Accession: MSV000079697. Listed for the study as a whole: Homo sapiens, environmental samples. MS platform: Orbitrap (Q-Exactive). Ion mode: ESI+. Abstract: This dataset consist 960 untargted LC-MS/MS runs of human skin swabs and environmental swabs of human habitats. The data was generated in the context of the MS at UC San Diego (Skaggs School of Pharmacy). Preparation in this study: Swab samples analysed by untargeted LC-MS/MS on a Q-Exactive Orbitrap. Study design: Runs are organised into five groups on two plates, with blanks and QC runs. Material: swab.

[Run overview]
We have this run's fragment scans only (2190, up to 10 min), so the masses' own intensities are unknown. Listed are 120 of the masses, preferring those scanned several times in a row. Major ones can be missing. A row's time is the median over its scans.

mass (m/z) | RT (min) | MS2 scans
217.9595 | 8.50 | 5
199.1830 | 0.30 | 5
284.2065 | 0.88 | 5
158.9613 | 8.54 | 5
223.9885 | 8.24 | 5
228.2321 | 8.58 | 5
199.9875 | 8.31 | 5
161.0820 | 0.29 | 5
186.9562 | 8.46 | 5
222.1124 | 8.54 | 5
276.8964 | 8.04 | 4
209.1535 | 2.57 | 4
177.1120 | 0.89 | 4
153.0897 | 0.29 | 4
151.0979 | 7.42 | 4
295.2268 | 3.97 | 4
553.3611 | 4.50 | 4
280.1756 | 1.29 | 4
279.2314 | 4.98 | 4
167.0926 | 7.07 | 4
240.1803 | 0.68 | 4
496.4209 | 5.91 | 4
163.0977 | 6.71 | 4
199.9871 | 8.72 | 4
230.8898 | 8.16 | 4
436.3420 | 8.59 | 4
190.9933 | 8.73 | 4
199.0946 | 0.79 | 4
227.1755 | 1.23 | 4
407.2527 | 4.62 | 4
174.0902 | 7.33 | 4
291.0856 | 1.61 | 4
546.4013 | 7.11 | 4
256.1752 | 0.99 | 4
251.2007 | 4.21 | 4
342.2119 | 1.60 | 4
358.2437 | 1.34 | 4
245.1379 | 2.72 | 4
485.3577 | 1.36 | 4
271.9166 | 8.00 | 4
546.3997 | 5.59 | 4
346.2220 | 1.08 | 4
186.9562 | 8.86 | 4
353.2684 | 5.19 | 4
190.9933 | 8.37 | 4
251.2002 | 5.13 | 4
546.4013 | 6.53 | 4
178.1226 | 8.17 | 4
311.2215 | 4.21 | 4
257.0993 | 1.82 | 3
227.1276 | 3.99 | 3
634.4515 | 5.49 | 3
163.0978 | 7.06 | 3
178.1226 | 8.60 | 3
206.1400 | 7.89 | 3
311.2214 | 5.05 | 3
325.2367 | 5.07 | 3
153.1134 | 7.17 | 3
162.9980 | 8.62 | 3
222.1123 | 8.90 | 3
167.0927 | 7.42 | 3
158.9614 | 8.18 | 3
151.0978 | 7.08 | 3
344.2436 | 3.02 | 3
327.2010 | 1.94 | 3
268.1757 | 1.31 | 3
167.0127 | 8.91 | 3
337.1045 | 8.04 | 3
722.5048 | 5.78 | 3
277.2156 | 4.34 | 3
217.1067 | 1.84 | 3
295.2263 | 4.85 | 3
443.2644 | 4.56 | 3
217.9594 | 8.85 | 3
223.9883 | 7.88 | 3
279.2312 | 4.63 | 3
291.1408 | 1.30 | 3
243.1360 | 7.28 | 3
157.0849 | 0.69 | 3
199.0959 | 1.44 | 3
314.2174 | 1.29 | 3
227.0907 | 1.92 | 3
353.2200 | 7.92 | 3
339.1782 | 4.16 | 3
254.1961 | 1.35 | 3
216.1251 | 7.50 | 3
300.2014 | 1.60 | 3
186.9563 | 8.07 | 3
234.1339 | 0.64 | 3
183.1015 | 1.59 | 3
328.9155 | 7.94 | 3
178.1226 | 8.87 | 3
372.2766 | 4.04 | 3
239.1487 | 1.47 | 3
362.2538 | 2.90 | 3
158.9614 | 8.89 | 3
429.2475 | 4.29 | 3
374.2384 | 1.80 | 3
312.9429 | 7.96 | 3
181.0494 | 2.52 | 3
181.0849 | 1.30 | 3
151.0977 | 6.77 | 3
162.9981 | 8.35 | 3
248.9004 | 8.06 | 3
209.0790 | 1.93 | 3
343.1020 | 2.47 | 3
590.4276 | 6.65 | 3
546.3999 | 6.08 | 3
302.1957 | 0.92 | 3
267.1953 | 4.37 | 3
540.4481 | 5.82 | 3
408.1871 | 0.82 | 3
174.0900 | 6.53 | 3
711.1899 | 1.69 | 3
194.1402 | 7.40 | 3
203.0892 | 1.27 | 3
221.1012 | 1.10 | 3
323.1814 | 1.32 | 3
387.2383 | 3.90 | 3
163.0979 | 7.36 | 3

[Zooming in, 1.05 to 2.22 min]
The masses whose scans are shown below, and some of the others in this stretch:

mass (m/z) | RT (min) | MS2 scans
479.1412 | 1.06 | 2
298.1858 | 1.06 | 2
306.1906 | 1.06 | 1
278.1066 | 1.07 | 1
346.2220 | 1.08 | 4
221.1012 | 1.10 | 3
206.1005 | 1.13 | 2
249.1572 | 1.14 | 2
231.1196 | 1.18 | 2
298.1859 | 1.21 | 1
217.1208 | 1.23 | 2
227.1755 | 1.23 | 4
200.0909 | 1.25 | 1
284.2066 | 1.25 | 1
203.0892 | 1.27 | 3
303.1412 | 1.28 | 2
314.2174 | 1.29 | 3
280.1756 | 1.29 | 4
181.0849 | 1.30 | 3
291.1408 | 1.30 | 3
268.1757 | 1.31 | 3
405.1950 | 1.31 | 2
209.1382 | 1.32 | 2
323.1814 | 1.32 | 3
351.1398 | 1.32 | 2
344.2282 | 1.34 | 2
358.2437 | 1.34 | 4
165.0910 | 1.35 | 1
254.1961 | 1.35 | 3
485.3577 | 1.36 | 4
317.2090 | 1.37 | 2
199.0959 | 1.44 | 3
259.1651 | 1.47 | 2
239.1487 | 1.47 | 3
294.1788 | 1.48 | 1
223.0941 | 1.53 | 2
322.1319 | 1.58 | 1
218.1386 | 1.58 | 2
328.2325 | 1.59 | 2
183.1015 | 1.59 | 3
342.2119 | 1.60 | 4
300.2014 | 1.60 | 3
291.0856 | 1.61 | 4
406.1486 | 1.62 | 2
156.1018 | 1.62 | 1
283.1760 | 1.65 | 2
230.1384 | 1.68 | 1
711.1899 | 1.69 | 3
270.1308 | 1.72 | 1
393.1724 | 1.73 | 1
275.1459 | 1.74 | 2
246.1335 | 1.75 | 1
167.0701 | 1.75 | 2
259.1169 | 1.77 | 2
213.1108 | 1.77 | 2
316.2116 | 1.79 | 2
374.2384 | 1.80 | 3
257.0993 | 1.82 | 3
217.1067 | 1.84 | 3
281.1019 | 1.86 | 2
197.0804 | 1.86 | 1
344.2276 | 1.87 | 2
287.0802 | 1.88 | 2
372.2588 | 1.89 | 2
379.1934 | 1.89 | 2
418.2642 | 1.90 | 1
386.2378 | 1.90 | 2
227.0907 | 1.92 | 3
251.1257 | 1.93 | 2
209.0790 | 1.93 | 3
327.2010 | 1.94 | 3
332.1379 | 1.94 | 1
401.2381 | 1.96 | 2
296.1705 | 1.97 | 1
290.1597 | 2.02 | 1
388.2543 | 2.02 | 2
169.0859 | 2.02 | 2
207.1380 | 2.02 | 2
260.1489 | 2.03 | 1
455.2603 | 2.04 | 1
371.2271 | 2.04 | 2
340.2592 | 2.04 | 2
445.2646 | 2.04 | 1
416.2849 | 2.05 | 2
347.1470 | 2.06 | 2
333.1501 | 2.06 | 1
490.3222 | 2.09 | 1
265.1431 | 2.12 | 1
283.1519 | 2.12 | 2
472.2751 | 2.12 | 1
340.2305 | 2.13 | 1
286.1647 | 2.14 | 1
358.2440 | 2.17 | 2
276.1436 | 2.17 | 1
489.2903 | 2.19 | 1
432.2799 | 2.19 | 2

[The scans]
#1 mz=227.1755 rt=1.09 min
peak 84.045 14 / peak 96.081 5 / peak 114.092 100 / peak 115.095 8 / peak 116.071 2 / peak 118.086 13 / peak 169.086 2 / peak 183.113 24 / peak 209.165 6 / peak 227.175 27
Ion formula C12H23N2O2+; adduct and structure open.
Peaks: m/z 84.045 C4H6NO+; m/z 96.081 C6H10N+; m/z 114.092 C6H12NO+; m/z 118.086 C5H12NO2+; m/z 183.113 C9H15N2O2+ (loss of C3H8); m/z 209.165 C12H21N2O+ (loss of H2O); m/z 227.175 C12H23N2O2+ (precursor)

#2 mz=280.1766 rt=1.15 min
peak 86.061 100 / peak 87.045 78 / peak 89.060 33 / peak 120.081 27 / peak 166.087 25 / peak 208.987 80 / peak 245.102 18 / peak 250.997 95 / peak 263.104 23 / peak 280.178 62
By mass alone: 89.060 C4H9O2+, 87.045 C4H7O2+, 86.061 C4H8NO+. Commonly read as 89.060 (polyethylene glycol unit), though other structures fit.

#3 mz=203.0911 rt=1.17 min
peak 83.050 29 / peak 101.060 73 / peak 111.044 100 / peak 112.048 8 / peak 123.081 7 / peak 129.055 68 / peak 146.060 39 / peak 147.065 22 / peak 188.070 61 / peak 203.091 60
Ion formula probably C9H15O5+.
Peaks: m/z 83.050 C5H7O+; m/z 101.060 C5H9O2+; m/z 111.044 C6H7O2+ (loss of C3H8O3); m/z 123.081 C8H11O+ (loss of CH4O4); m/z 129.055 C6H9O3+ (loss of C3H6O2); m/z 147.065 C6H11O4+ (loss of C3H4O); m/z 203.091 C9H15O5+ (precursor)

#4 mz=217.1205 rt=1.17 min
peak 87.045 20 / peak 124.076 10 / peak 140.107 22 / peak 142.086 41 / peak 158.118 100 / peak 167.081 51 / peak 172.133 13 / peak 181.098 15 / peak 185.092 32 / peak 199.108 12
By mass alone: 124.076 C7H10NO+, 87.045 C4H7O2+.

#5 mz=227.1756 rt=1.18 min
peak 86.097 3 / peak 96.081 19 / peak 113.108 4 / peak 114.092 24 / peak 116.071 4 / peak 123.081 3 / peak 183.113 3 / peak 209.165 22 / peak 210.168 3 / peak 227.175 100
Ion formula C12H23N2O2+; adduct and structure open. A better scan would help confirm this.
Peaks: m/z 86.097 C5H12N+; m/z 96.081 C6H10N+; m/z 113.108 C6H13N2+; m/z 114.092 C6H12NO+; m/z 116.071 C5H10NO2+; m/z 123.081 C8H11O+; m/z 183.113 C9H15N2O2+ (loss of C3H8); m/z 209.165 C12H21N2O+ (loss of H2O); m/z 227.175 C12H23N2O2+ (precursor)

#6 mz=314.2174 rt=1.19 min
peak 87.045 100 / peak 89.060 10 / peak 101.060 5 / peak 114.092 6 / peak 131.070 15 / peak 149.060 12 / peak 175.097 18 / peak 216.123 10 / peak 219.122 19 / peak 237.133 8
Ion formula probably C13H32NO7+. This ion alone may not settle the call.
Peaks: m/z 87.045 C4H7O2+; m/z 89.060 C4H9O2+; m/z 101.060 C5H9O2+; m/z 114.092 C6H12NO+; m/z 131.070 C6H11O3+; m/z 149.060 C9H9O2+; m/z 216.123 C10H18NO4+; m/z 219.122 C10H19O5+; m/z 237.133 C10H21O6+

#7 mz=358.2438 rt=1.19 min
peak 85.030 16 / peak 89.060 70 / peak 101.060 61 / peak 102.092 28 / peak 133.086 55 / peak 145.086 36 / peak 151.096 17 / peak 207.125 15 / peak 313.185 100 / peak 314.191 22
Ion formula probably C15H36NO8+. A better scan would help confirm this.
Peaks: m/z 89.060 C4H9O2+; m/z 101.060 C5H9O2+; m/z 145.086 C7H13O3+; m/z 151.096 C6H15O4+; m/z 313.185 C13H29O8+ (loss of C2H7N)

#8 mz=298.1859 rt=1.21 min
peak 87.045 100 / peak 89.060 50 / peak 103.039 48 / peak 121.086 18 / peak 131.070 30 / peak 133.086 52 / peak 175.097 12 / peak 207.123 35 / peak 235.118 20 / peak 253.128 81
Likely formula C12H24O7 ([M+NH4]+, ion C12H28NO7+).
Peaks: m/z 87.045 C4H7O2+; m/z 89.060 C4H9O2+; m/z 103.039 C4H7O3+; m/z 121.086 C5H13O3+; m/z 131.070 C6H11O3+; m/z 207.123 C9H19O5+ (loss of C3H9NO2); m/z 235.118 C10H19O6+; m/z 253.128 C10H21O7+ (loss of C2H7N)

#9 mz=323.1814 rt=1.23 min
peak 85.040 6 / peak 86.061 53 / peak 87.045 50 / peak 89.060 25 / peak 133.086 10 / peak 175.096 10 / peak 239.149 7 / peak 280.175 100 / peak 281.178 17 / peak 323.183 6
Losses from the precursor: HNCO to 280.175. By mass alone: 89.060 C4H9O2+, 87.045 C4H7O2+, 86.061 C4H8NO+, 85.040 C3H5N2O+. Commonly read as 89.060 (polyethylene glycol unit), though other structures fit. Formula candidates: C13H27N2O7+, score 0.29.

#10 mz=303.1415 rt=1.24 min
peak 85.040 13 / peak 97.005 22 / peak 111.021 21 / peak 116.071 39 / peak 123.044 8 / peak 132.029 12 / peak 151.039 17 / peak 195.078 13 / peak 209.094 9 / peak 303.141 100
Comes out with scan 8, and together they fit one molecule, C12H24O7, as [M+NH4]+ there and [M+Na]+ here. So this ion is probably C12H24NaO7+.

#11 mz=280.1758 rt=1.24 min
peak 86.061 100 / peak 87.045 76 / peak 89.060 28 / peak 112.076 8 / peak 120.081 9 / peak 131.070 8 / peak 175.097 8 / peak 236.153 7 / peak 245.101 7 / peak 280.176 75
Ion formula probably C12H26NO6+. This ion alone may not settle the call.
Peaks: m/z 86.061 C4H8NO+; m/z 87.045 C4H7O2+; m/z 89.060 C4H9O2+; m/z 112.076 C6H10NO+; m/z 120.081 C8H10N+; m/z 131.070 C6H11O3+; m/z 175.097 C8H15O4+; m/z 280.176 C12H26NO6+ (precursor)

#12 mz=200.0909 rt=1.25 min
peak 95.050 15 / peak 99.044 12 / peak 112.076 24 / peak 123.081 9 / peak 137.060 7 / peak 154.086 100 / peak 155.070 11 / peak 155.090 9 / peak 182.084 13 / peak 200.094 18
Ion formula probably C9H14NO4+.
Peaks: m/z 95.050 C6H7O+; m/z 99.044 C5H7O2+; m/z 112.076 C6H10NO+ (loss of C3H4O3); m/z 123.081 C8H11O+ (loss of CH3NO3); m/z 137.060 C8H9O2+ (loss of CH5NO2); m/z 154.086 C8H12NO2+ (loss of CH2O2); m/z 155.070 C8H11O3+ (loss of CH3NO); m/z 200.094 C9H14NO4+ (precursor)

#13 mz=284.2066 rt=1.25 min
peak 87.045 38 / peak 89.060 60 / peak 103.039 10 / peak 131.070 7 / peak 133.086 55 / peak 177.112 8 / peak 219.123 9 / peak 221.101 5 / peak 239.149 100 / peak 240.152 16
Tentatively 3,6,9,12,15-Pentaoxaheptadecan-1-ol, CCOCCOCCOCCOCCOCCO (C12H26O6, [M+NH4]+).
Peaks: m/z 87.045 C4H7O2+; m/z 89.060 C4H9O2+; m/z 103.039 C4H7O3+; m/z 131.070 C6H11O3+; m/z 239.149 C10H23O6+ (loss of C2H7N)
Chance of each structure for C12H26O6 [M+NH4]+: 3,6,9,12,15-Pentaoxaheptadecan-1-ol, CCOCCOCCOCCOCCOCCO (52%); something else (48%)

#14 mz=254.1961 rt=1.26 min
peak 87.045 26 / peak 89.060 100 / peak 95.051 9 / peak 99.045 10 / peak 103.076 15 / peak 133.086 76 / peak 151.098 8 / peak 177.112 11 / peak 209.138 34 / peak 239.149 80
Ion formula probably C11H28NO5+.
Peaks: m/z 87.045 C4H7O2+; m/z 89.060 C4H9O2+; m/z 99.045 C5H7O2+; m/z 103.076 C5H11O2+; m/z 177.112 C8H17O4+; m/z 209.138 C9H21O5+ (loss of C2H7N)

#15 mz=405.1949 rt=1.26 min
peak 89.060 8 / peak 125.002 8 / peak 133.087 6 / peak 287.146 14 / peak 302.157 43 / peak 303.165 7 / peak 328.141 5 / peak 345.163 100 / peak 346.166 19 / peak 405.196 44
By mass alone: 89.060 C4H9O2+. Formula candidates: C20H29N4O3S+, score 0.17.

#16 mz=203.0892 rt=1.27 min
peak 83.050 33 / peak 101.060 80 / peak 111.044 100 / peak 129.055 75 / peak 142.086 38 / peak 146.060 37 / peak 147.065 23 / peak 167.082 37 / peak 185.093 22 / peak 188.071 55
By mass alone: 129.055 C6H9O3+.

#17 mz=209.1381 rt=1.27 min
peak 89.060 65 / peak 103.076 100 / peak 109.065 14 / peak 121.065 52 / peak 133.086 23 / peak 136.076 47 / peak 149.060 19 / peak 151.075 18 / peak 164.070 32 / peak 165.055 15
Likely formula C9H20O5 ([M+H]+, ion C9H21O5+).
Peaks: m/z 89.060 C4H9O2+; m/z 103.076 C5H11O2+; m/z 109.065 C7H9O+; m/z 121.065 C8H9O+
Chance of each structure for C9H20O5 [M+H]+: COCCOCCOCCOCCO (42%); something else (58%)

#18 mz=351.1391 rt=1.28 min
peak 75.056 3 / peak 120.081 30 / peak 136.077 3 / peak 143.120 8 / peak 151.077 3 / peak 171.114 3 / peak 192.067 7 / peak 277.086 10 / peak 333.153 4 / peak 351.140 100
By mass alone: 120.081 C8H10N+. Commonly read as 120.081 (phenylalanine immonium), though other structures fit.

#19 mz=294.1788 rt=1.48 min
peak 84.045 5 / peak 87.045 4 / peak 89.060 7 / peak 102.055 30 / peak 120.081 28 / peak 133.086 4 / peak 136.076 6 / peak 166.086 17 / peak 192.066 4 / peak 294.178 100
Ion formula probably C13H25N3NaO3+. This ion alone may not settle the call.
Peaks: m/z 84.045 C4H6NO+; m/z 87.045 C4H7O2+; m/z 102.055 C4H8NO2+; m/z 120.081 C8H10N+; m/z 136.076 C8H10NO+; m/z 166.086 C9H12NO2+; m/z 294.178 C13H25N3NaO3+ (precursor)

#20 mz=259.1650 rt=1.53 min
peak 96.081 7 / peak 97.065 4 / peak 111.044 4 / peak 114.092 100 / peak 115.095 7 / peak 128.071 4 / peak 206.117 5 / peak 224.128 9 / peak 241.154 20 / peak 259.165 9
Likely formula C12H22N2O4 ([M+H]+, ion C12H23N2O4+).
Peaks: m/z 96.081 C6H10N+; m/z 114.092 C6H12NO+; m/z 206.117 C12H16NO2+ (loss of 2 H2O + NH3); m/z 224.128 C12H18NO3+ (loss of H2O + NH3); m/z 241.154 C12H21N2O3+ (loss of H2O); m/z 259.165 C12H23N2O4+ (precursor)
Chance of each structure for C12H22N2O4 [M+H]+: NC(=O)CCCCCNC(=O)CCCCC(=O)O (in silico) (15%); something else (85%)

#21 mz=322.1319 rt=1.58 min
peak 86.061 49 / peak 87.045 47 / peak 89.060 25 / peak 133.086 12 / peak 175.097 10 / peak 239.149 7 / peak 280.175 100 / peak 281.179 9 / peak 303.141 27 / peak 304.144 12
By mass alone: 89.060 C4H9O2+, 87.045 C4H7O2+, 86.061 C4H8NO+. Commonly read as 89.060 (polyethylene glycol unit), though other structures fit.

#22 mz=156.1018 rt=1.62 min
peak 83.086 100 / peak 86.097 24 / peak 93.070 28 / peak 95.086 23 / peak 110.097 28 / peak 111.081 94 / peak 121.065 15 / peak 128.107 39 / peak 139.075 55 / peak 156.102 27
Ion formula C8H14NO2+; adduct and structure open.
Peaks: m/z 83.086 C6H11+ (loss of C2H3NO2); m/z 86.097 C5H12N+ (loss of C3H2O2); m/z 93.070 C7H9+ (loss of CH5NO2); m/z 95.086 C7H11+ (loss of CH3NO2); m/z 110.097 C7H12N+ (loss of CH2O2); m/z 111.081 C7H11O+ (loss of CH3NO); m/z 121.065 C8H9O+ (loss of H2O + NH3); m/z 128.107 C7H14NO+ (loss of CO); m/z 139.075 C8H11O2+ (loss of NH3); m/z 156.102 C8H14NO2+ (precursor)

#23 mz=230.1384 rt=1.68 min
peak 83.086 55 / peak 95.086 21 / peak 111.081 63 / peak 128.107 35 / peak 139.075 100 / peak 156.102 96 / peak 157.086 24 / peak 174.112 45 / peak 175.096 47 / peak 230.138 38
Ion formula C11H20NO4+; adduct and structure open.
Peaks: m/z 83.086 C6H11+; m/z 95.086 C7H11+; m/z 111.081 C7H11O+; m/z 139.075 C8H11O2+ (loss of C3H9NO2); m/z 156.102 C8H14NO2+ (loss of C3H6O2); m/z 157.086 C8H13O3+ (loss of C3H7NO); m/z 174.112 C8H16NO3+ (loss of C3H4O); m/z 175.096 C8H15O4+ (loss of C3H5N); m/z 230.138 C11H20NO4+ (precursor)

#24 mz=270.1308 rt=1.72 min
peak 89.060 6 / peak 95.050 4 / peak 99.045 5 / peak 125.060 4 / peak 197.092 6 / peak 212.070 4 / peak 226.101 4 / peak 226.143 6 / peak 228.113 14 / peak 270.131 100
Ion formula probably C11H21NNaO5+. This ion alone may not settle the call.

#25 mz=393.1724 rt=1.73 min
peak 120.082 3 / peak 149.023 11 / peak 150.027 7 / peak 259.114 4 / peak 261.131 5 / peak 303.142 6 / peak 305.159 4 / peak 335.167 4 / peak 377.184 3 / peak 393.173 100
Losses from the precursor: C5H8O4 to 261.131.

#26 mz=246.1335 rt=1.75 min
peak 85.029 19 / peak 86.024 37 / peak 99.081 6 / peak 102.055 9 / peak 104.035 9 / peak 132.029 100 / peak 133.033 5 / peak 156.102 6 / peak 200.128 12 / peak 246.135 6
Likely formula C11H19NO5 ([M+H]+, ion C11H20NO5+).
Peaks: m/z 85.029 C4H5O2+; m/z 86.024 C3H4NO2+; m/z 99.081 C6H11O+; m/z 102.055 C4H8NO2+; m/z 104.035 C3H6NO3+; m/z 132.029 C4H6NO4+; m/z 156.102 C8H14NO2+ (loss of C3H6O3); m/z 200.128 C10H18NO3+ (loss of CH2O2); m/z 246.135 C11H20NO5+ (precursor)
Chance of each structure for C11H19NO5 [M+H]+: CCCCCC(=O)CC(NCC(=O)O)C(=O)O (in silico) (20%); something else (80%)

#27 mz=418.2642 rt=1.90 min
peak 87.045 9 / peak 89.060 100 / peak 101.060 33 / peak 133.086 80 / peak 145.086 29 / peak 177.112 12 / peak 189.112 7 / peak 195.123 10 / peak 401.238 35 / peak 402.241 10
Likely formula C17H36O10 ([M+NH4]+, ion C17H40NO10+). Likely class: Glycerolipids.
Peaks: m/z 87.045 C4H7O2+; m/z 89.060 C4H9O2+; m/z 101.060 C5H9O2+; m/z 145.086 C7H13O3+; m/z 177.112 C8H17O4+; m/z 189.112 C9H17O4+; m/z 195.123 C8H19O5+; m/z 401.238 C17H37O10+ (loss of NH3)
Chance of each structure for C17H36O10 [M+NH4]+: OCCOCCOCCOCCOCCOCC(O)COCCOCCO (in silico) (8%); OCCOCCOCCOCCOCC(O)COCCOCCOCCO (in silico) (7%); something else (85%)

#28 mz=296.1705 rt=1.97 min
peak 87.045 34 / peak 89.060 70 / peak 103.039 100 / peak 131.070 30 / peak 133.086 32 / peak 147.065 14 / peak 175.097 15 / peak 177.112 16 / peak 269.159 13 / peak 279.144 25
Likely formula C12H22O7 ([M+NH4]+, ion C12H26NO7+).
Peaks: m/z 87.045 C4H7O2+; m/z 89.060 C4H9O2+; m/z 103.039 C4H7O3+; m/z 131.070 C6H11O3+; m/z 147.065 C6H11O4+; m/z 175.097 C8H15O4+; m/z 177.112 C8H17O4+; m/z 269.159 C11H25O7+ (loss of HCN); m/z 279.144 C12H23O7+ (loss of NH3)
Chance of each structure for C12H22O7 [M+NH4]+: 1,4,7,10,13,16-hexaoxacyclooctadecan-2-one, O=C1COCCOCCOCCOCCOCCO1 (49%); something else (51%)

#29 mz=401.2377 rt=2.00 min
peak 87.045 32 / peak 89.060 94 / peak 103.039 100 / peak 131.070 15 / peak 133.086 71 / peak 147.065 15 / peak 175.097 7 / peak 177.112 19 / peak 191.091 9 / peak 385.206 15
Elutes with scan 27, and together they fit one molecule, C17H36O10, as [M+NH4]+ there and [M+H]+ here. The ion is then C17H37O10+.
Peaks: m/z 87.045 C4H7O2+; m/z 89.060 C4H9O2+; m/z 103.039 C4H7O3+; m/z 131.070 C6H11O3+; m/z 147.065 C6H11O4+; m/z 175.097 C8H15O4+; m/z 177.112 C8H17O4+; m/z 191.091 C8H15O5+; m/z 385.206 C16H33O10+ (loss of CH4)

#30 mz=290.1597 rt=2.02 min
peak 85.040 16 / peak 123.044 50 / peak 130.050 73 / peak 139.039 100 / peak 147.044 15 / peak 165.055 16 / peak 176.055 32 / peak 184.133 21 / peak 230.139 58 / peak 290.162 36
Likely formula C13H23NO6 ([M+H]+, ion C13H24NO6+).
Peaks: m/z 123.044 C7H7O2+; m/z 130.050 C5H8NO3+; m/z 139.039 C7H7O3+; m/z 147.044 C9H7O2+; m/z 176.055 C6H10NO5+; m/z 184.133 C10H18NO2+; m/z 230.139 C11H20NO4+ (loss of C2H4O2); m/z 290.162 C13H24NO6+ (precursor)

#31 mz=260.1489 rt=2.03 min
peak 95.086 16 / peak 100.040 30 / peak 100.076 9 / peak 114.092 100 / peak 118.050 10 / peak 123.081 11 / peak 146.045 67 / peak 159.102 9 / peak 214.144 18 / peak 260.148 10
Likely formula C12H21NO5 ([M+H]+, ion C12H22NO5+). Likely class: Carboxylic acids and derivatives.
Peaks: m/z 95.086 C7H11+; m/z 100.040 C4H6NO2+; m/z 100.076 C5H10NO+; m/z 114.092 C6H12NO+; m/z 118.050 C4H8NO3+; m/z 123.081 C8H11O+; m/z 146.045 C5H8NO4+; m/z 159.102 C8H15O3+; m/z 214.144 C11H20NO3+ (loss of CH2O2); m/z 260.148 C12H22NO5+ (precursor)

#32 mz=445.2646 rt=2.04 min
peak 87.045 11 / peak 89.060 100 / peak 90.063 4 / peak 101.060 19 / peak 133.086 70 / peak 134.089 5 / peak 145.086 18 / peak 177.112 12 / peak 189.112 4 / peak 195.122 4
Likely formula C19H40O11 ([M+H]+, ion C19H41O11+). Likely class: Glycerolipids.
Peaks: m/z 87.045 C4H7O2+; m/z 89.060 C4H9O2+; m/z 101.060 C5H9O2+; m/z 145.086 C7H13O3+; m/z 177.112 C8H17O4+; m/z 195.122 C8H19O5+

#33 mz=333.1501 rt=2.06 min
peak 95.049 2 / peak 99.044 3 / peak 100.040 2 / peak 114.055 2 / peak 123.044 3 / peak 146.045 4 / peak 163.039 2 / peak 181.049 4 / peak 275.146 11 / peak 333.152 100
By mass alone: 123.044 C7H7O2+, 114.055 C5H8NO2+, 100.040 C4H6NO2+, 99.044 C5H7O2+, 95.049 C6H7O+.

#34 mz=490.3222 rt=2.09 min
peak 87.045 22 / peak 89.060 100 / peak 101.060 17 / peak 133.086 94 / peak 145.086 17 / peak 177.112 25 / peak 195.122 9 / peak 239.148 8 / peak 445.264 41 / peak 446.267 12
Ion formula C21H48NO11+; adduct and structure open.
Peaks: m/z 87.045 C4H7O2+; m/z 89.060 C4H9O2+; m/z 101.060 C5H9O2+; m/z 145.086 C7H13O3+; m/z 177.112 C8H17O4+; m/z 195.122 C8H19O5+; m/z 239.148 C10H23O6+; m/z 445.264 C19H41O11+ (loss of C2H7N)

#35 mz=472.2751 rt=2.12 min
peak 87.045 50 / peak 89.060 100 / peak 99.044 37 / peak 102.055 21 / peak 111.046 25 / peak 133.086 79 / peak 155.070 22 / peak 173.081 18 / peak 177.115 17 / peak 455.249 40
Ion formula C20H42NO11+; adduct and structure open.
Peaks: m/z 87.045 C4H7O2+; m/z 89.060 C4H9O2+; m/z 99.044 C5H7O2+; m/z 155.070 C8H11O3+; m/z 173.081 C8H13O4+; m/z 177.115 C11H15NO+•; m/z 455.249 C20H39O11+ (loss of NH3)

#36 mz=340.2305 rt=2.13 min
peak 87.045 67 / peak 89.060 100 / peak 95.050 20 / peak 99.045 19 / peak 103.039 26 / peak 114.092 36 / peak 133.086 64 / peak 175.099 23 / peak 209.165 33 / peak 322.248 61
By mass alone: 114.092 C6H12NO+, 103.039 C4H7O3+, 99.045 C5H7O2+, 95.050 C6H7O+, 89.060 C4H9O2+, 87.045 C4H7O2+. Commonly read as 89.060 (polyethylene glycol unit), though other structures fit.

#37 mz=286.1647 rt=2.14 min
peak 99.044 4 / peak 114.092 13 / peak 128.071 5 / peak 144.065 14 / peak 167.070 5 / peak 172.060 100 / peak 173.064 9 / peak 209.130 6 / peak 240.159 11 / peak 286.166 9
Likely formula C14H23NO5 ([M+H]+, ion C14H24NO5+). Likely class: Carboxylic acids and derivatives.
Peaks: m/z 114.092 C6H12NO+; m/z 128.071 C6H10NO2+; m/z 144.065 C6H10NO3+; m/z 167.070 C9H11O3+; m/z 172.060 C7H10NO4+; m/z 240.159 C13H22NO3+ (loss of CH2O2); m/z 286.166 C14H24NO5+ (precursor)

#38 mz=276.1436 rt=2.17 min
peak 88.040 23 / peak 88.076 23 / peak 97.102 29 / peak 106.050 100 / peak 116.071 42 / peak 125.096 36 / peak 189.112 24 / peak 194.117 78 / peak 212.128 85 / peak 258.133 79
Ion formula C12H22NO6+; adduct and structure open.
Peaks: m/z 88.040 C3H6NO2+; m/z 88.076 C4H10NO+; m/z 97.102 C7H13+; m/z 106.050 C3H8NO3+; m/z 116.071 C5H10NO2+; m/z 125.096 C8H13O+; m/z 189.112 C9H17O4+ (loss of C3H5NO2); m/z 194.117 C11H16NO2+; m/z 212.128 C11H18NO3+ (loss of CH2O2 + H2O); m/z 258.133 C12H20NO5+ (loss of H2O)

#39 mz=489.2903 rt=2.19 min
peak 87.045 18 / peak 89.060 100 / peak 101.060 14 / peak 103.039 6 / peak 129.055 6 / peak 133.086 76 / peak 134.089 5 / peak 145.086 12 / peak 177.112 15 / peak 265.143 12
Ion formula C21H45O12+; adduct and structure open.
Peaks: m/z 87.045 C4H7O2+; m/z 89.060 C4H9O2+; m/z 101.060 C5H9O2+; m/z 103.039 C4H7O3+; m/z 129.055 C6H9O3+; m/z 145.086 C7H13O3+; m/z 177.112 C8H17O4+; m/z 265.143 C15H21O4+

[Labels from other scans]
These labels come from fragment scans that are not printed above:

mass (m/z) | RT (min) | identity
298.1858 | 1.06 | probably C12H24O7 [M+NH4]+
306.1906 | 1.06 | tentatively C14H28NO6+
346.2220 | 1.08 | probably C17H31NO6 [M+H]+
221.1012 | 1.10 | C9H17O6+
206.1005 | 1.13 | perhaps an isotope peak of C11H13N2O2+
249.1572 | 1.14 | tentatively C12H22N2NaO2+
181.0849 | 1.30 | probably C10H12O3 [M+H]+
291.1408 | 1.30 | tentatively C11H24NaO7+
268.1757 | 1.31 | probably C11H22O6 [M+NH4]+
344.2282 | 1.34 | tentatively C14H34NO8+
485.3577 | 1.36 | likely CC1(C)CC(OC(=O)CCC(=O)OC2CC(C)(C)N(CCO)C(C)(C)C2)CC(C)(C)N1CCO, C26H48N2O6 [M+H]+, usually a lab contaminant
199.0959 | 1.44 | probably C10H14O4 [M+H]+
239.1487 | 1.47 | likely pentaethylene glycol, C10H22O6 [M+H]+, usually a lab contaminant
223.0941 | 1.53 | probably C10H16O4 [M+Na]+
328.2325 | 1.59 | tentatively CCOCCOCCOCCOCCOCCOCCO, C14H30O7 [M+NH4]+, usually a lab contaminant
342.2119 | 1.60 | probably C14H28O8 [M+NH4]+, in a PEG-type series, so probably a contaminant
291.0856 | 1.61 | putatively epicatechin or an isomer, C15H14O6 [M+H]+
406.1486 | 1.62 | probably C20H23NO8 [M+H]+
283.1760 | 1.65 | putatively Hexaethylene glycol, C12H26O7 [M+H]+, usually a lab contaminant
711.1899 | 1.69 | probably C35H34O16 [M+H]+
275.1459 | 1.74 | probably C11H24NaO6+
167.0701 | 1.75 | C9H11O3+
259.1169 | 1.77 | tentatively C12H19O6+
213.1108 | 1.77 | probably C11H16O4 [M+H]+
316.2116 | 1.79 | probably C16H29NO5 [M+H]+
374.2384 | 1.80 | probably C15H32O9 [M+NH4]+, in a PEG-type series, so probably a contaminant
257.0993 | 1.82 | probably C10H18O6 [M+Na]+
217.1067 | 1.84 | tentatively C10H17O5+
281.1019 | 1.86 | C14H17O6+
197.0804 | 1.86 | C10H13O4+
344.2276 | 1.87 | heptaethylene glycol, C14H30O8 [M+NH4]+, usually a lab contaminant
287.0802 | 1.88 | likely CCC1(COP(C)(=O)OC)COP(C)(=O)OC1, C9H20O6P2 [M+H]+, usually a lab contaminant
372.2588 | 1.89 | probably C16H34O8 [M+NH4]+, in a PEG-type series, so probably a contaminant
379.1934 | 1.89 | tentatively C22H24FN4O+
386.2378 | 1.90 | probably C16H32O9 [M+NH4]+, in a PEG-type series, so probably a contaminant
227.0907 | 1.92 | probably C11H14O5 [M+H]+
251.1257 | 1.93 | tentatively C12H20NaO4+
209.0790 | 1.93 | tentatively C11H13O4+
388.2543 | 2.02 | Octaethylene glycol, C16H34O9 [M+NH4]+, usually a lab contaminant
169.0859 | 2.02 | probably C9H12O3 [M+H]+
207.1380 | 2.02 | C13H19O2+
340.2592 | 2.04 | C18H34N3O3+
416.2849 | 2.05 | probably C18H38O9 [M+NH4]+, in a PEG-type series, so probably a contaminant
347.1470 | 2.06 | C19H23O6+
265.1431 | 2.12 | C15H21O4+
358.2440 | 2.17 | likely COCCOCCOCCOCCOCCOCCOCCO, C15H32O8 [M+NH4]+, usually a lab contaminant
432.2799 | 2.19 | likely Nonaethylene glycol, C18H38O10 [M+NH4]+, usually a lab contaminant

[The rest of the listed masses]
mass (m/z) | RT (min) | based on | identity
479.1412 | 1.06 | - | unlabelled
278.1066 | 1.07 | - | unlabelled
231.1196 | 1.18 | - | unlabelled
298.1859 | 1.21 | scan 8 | probably C12H24O7 [M+NH4]+
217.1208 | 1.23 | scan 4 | unlabelled
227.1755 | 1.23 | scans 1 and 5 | C12H23N2O2+
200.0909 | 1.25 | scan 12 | tentatively C9H14NO4+
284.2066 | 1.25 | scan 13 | tentatively 3,6,9,12,15-Pentaoxaheptadecan-1-ol, C12H26O6 [M+NH4]+, usually a lab contaminant
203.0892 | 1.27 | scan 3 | tentatively C9H15O5+
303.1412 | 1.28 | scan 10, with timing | probably [M+Na]+ of the molecule that gives 298.1859 (C12H24O7)
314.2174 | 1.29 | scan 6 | tentatively C13H32NO7+
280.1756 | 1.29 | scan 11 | tentatively C12H26NO6+
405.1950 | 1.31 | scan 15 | unlabelled
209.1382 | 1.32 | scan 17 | probably C9H20O5 [M+H]+
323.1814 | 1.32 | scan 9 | unlabelled
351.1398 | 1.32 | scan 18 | unlabelled
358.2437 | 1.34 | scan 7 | tentatively C15H36NO8+
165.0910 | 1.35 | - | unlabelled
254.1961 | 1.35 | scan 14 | tentatively C11H28NO5+
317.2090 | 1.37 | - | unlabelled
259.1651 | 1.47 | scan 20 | probably C12H22N2O4 [M+H]+
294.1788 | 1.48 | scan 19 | tentatively C13H25N3NaO3+
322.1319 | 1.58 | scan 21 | unlabelled
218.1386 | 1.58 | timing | probably [M+NH4]+ of the molecule that gives 223.0941 (C10H16O4)
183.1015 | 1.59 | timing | probably [M+H-H2O]+ of the molecule that gives 223.0941 (C10H16O4)
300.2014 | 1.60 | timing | probably [M+NH4]+ of the molecule that gives 283.1760 (putatively Hexaethylene glycol), usually a lab contaminant
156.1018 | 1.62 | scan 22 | C8H14NO2+
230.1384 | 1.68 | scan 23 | C11H20NO4+
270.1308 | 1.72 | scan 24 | tentatively C11H21NNaO5+
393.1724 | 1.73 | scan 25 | unlabelled
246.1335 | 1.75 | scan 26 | probably C11H19NO5 [M+H]+
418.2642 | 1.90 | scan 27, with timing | probably [M+NH4]+ of the molecule that gives 401.2381 (C17H36O10)
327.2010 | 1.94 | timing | probably [M+H]+ of the molecule that gives 344.2276 (heptaethylene glycol), usually a lab contaminant
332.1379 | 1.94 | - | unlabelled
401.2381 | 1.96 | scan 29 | probably C17H36O10 [M+H]+
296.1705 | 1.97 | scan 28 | probably C12H22O7 [M+NH4]+
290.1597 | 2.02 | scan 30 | probably C13H23NO6 [M+H]+
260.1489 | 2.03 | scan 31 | probably C12H21NO5 [M+H]+
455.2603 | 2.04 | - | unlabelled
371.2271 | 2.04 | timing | probably [M+H]+ of the molecule that gives 388.2543 (Octaethylene glycol), usually a lab contaminant
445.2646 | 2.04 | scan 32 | probably C19H40O11 [M+H]+
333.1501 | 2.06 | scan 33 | unlabelled
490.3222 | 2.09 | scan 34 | C21H48NO11+
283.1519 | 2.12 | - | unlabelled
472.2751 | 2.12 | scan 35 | C20H42NO11+
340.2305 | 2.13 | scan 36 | unlabelled
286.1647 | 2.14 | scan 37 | probably C14H23NO5 [M+H]+
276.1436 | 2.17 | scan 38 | C12H22NO6+
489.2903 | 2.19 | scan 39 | C21H45O12+

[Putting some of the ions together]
- At 1.21 min, 2 masses probably come from one molecule, C12H24O7: 298.1859 [M+NH4]+ and 303.1412 [M+Na]+.
- At 1.53 min, 3 masses probably come from one molecule, C10H16O4: 223.0941 [M+Na]+, 218.1386 [M+NH4]+ and 183.1015 [M+H-H2O]+.
- At 1.65 min, 2 masses probably come from one molecule, putatively Hexaethylene glycol (C12H26O7), usually a lab contaminant: 283.1760 [M+H]+ and 300.2014 [M+NH4]+.
- At 1.87 min, 2 masses probably come from one molecule, heptaethylene glycol (C14H30O8), usually a lab contaminant: 344.2276 [M+NH4]+ and 327.2010 [M+H]+.
- At 1.96 min, 2 masses probably come from one molecule, C17H36O10: 401.2381 [M+H]+ and 418.2642 [M+NH4]+.
- At 2.02 min, 2 masses probably come from one molecule, Octaethylene glycol (C16H34O9), usually a lab contaminant: 388.2543 [M+NH4]+ and 371.2271 [M+H]+.